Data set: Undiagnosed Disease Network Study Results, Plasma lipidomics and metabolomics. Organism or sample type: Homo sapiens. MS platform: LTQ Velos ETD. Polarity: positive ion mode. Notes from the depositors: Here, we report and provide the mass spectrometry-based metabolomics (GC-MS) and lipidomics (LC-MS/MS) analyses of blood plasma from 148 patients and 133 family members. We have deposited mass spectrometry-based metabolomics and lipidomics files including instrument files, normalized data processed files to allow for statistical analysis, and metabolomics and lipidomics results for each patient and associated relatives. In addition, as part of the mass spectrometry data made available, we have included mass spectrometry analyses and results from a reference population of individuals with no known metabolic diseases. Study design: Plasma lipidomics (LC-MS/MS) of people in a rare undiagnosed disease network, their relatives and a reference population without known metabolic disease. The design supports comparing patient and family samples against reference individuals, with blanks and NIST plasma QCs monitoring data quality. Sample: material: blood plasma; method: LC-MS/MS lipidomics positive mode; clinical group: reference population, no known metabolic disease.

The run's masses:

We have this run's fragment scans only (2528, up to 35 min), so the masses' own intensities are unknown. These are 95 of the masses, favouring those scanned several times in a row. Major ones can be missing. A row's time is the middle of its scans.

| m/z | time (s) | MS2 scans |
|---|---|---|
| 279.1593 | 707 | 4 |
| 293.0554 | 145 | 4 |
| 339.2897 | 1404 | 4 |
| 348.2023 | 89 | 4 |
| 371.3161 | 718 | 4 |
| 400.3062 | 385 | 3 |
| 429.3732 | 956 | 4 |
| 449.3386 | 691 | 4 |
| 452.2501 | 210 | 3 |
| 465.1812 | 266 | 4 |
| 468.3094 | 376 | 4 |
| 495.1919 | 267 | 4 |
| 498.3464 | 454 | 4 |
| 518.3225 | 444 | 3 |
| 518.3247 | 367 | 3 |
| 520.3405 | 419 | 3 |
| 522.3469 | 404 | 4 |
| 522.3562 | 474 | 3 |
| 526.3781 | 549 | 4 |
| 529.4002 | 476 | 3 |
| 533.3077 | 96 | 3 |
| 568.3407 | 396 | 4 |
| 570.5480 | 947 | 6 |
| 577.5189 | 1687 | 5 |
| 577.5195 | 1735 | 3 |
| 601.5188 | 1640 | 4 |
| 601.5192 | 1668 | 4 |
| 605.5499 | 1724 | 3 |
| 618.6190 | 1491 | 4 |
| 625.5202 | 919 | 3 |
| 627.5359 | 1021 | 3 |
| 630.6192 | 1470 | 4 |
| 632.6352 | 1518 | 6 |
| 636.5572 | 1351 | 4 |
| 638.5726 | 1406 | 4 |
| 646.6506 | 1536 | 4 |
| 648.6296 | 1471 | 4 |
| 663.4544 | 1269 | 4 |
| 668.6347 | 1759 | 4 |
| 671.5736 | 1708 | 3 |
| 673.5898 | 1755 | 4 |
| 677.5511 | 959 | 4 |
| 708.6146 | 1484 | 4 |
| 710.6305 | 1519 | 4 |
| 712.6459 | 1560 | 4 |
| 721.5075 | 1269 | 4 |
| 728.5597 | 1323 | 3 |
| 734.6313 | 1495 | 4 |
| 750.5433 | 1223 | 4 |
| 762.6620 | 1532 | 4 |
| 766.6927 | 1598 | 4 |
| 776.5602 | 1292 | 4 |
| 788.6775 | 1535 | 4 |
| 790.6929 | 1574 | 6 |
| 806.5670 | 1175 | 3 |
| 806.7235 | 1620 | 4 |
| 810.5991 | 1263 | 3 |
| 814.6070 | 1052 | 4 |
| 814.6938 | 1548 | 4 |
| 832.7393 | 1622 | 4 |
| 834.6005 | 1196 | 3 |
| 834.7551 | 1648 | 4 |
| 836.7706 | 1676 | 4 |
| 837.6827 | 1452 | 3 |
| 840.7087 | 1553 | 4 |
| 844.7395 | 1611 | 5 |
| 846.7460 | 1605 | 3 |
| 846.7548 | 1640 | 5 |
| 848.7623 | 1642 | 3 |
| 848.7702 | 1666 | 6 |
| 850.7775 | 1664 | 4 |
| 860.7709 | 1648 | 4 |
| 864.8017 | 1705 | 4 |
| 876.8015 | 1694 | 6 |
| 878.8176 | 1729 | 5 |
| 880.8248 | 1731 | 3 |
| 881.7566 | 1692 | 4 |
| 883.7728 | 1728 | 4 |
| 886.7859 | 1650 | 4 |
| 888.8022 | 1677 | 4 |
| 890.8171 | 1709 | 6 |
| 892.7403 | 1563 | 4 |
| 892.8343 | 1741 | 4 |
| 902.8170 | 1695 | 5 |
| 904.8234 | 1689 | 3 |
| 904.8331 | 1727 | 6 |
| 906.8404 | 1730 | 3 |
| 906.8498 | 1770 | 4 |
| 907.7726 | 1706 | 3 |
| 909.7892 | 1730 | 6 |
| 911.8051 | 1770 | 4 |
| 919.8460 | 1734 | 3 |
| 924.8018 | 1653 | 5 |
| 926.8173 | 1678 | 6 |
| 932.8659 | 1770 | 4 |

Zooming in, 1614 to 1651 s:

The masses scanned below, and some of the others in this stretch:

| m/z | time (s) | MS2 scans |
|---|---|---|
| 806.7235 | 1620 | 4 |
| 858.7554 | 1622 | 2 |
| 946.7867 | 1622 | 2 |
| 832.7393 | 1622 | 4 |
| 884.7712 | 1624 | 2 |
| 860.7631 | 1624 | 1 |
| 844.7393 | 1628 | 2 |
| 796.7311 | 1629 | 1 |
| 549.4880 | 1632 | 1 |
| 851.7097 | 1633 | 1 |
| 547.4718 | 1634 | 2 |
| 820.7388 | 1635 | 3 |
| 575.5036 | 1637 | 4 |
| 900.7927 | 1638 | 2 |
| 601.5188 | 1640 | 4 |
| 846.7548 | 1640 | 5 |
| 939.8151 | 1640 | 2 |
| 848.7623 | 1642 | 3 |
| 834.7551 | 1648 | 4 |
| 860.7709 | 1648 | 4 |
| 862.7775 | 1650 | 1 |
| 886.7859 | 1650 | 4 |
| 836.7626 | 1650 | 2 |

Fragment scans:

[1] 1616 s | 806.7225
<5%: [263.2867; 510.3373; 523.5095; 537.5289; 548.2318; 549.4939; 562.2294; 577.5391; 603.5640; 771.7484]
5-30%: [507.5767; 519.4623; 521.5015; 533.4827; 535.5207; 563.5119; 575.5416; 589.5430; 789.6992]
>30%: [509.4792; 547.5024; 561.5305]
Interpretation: Ion formula C50H96NO6+; adduct and structure open. Class: Glycerolipids. A better scan would help confirm this.
Assigned peaks:
- 789.6992 C50H93O6+
- 589.5430 C35H73O6+
- 575.5416 C38H71O3+
- 533.4827 C34H63NO3+•
- 519.4623 C30H63O6+

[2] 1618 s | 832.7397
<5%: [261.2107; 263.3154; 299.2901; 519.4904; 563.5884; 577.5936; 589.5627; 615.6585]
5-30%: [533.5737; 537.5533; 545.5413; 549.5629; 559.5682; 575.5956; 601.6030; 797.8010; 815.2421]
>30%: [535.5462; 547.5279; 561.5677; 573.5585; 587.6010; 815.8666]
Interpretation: Tentative composition C52H98NO6+.

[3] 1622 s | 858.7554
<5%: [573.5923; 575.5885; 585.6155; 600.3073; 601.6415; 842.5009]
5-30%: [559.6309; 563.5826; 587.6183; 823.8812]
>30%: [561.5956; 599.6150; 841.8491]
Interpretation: Tentative composition C54H100NO6+. A better scan would help confirm this. Much of the strong signal is not assigned to this ion.

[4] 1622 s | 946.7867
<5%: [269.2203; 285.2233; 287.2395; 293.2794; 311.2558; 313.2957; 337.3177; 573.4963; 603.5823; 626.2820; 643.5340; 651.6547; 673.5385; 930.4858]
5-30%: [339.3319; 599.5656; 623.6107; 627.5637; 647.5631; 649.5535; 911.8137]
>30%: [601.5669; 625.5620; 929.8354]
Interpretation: Tentative composition C61H104NO6+. A better scan would help confirm this.

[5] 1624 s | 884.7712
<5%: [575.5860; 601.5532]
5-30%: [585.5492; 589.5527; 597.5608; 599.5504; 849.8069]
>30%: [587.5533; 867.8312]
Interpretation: Tentative composition C56H102NO6+. Much of the strong signal is not assigned to this ion.

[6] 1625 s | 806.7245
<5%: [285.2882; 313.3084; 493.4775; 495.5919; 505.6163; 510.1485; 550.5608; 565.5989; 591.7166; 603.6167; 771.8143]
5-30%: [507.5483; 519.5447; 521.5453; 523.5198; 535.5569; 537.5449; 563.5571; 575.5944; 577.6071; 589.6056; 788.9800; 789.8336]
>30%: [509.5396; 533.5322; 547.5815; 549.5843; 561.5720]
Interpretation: Ion formula C50H96NO6+; adduct and structure open. A better scan would help confirm this.

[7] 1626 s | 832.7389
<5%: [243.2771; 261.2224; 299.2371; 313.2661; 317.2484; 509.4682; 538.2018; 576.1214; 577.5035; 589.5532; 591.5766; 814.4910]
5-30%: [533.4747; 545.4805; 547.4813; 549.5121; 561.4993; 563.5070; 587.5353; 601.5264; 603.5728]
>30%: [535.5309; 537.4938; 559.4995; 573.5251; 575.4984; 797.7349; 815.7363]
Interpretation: Ion formula C52H98NO6+; adduct and structure open. A better scan would help confirm this.

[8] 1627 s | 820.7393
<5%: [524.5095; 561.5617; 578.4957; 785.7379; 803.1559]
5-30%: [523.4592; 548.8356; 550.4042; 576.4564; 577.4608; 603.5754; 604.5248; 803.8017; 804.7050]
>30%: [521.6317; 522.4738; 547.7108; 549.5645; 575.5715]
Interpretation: Tentative composition C51H98NO6+.

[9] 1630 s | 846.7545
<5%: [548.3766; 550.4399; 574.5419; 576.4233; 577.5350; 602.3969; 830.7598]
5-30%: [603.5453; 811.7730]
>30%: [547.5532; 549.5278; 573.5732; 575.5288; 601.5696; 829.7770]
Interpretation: Tentative composition C53H100NO6+. A better scan would help confirm this.

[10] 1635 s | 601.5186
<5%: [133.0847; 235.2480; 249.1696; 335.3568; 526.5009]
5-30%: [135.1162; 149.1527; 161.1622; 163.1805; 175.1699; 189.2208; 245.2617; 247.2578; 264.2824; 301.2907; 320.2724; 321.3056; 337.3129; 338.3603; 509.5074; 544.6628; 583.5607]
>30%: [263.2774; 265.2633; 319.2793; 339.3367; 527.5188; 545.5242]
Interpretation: Tentative composition C39H69O4+. A better scan would help confirm this.

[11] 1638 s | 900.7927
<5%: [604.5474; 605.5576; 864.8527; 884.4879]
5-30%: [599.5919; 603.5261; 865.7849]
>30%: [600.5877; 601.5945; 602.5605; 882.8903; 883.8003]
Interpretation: Tentative composition C57H104NO6+. The selected precursor is its M+2 isotope peak.

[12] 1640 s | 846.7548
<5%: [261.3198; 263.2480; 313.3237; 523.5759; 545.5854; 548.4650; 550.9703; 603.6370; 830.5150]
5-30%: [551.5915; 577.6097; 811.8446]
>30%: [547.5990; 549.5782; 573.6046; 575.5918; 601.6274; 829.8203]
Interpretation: Tentative composition C53H100NO6+.

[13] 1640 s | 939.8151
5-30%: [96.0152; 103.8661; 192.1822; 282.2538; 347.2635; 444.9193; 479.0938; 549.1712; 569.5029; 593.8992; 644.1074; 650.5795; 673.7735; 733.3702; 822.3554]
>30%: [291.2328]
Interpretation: Tentative composition C59H107N2O6+. This ion alone may not settle the call.
Assigned peaks:
- 291.2328 C19H31O2+

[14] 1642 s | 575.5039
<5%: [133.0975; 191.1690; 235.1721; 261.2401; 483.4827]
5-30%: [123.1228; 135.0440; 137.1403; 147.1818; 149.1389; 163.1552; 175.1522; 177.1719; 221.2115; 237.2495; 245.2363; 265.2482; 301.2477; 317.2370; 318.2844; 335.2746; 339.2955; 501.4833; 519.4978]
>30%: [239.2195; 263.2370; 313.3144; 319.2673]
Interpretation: Tentative composition C37H67O4+.

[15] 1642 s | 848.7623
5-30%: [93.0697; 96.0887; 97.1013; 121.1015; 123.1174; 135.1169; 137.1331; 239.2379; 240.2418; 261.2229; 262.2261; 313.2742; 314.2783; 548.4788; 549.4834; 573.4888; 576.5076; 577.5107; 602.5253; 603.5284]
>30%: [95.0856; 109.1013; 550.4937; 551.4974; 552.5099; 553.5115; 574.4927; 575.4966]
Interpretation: Ion formula C53H100NO6+; adduct and structure open. The selected precursor is its M+2 isotope peak.

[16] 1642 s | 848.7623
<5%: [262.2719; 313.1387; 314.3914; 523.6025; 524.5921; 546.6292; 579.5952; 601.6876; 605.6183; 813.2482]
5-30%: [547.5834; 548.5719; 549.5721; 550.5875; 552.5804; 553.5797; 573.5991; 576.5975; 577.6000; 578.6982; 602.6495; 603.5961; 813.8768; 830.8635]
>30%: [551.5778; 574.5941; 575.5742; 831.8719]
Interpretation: Ion formula C53H100NO6+; adduct and structure open. The selected precursor is its M+2 isotope peak.

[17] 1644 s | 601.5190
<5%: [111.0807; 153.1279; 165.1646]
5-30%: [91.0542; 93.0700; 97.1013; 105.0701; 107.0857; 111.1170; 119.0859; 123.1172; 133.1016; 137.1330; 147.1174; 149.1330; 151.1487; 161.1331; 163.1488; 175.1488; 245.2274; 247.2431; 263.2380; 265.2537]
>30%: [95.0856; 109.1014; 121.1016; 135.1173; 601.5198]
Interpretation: Likely formula C39H70O5 ([M+H-H2O]+, ion C39H69O4+).
Assigned peaks:
- 601.5198 precursor
- 265.2537 C18H33O+
- 263.2380 C18H31O+
- 247.2431 C18H31+
- 245.2274 C18H29+
- 175.1488 C13H19+
- 165.1646 C12H21+
- 163.1488 C12H19+
- 161.1331 C12H17+
- 153.1279 C10H17O+
- 151.1487 C11H19+
- 149.1330 C11H17+
- 147.1174 C11H15+
- 137.1330 C10H17+
- 135.1173 C10H15+
- 133.1016 C10H13+
- 123.1172 C9H15+
- 121.1016 C9H13+
- 119.0859 C9H11+
- 111.1170 C8H15+
- 111.0807 C7H11O+
- 109.1014 C8H13+
- 107.0857 C8H11+
- 105.0701 C8H9+
- 97.1013 C7H13+
- 95.0856 C7H11+
- 93.0700 C7H9+
- 91.0542 C7H7+

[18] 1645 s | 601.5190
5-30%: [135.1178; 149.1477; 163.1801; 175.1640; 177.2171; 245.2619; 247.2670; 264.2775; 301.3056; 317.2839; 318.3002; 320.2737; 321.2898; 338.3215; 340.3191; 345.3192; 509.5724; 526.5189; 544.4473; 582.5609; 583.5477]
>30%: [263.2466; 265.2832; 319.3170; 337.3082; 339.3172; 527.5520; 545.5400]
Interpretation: Tentative composition C39H69O4+.

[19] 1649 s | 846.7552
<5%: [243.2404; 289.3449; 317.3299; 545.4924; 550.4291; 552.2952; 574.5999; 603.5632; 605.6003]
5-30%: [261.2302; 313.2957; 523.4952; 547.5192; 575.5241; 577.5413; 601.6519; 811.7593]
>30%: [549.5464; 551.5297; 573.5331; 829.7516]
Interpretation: Ion formula C53H100NO6+; adduct and structure open. A better scan would help confirm this.
Assigned peaks:
- 829.7516 C53H99NO5+•
- 575.5241 C34H71O6+

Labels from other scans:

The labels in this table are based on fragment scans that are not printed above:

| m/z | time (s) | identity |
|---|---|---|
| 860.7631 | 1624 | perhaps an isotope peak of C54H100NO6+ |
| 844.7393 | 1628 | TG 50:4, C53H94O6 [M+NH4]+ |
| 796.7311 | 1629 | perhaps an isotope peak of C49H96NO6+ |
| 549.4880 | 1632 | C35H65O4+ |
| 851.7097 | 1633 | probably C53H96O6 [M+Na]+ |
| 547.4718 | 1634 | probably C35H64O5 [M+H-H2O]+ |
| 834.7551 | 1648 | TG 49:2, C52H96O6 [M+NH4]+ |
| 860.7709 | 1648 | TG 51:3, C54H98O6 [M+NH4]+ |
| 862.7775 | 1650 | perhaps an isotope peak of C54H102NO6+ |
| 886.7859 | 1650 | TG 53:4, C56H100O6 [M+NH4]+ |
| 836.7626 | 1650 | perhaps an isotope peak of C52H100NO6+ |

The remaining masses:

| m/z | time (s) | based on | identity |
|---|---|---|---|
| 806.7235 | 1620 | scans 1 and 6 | probably C50H96NO6+ |
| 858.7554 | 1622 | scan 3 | tentatively C54H100NO6+ (the spectrum may be mixed) |
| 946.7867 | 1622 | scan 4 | tentatively C61H104NO6+ |
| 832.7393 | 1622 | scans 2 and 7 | tentatively C52H98NO6+ |
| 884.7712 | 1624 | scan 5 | tentatively C56H102NO6+ (the spectrum may be mixed) |
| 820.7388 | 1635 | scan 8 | tentatively C51H98NO6+ |
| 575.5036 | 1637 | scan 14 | tentatively C37H67O4+ |
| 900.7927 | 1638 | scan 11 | perhaps an isotope peak of C57H104NO6+ |
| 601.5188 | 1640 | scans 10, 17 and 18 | probably C39H70O5 [M+H-H2O]+ |
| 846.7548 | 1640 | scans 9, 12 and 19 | tentatively C53H100NO6+ |
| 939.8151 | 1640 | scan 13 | tentatively C59H107N2O6+ |
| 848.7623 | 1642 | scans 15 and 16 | perhaps an isotope peak of C53H100NO6+ |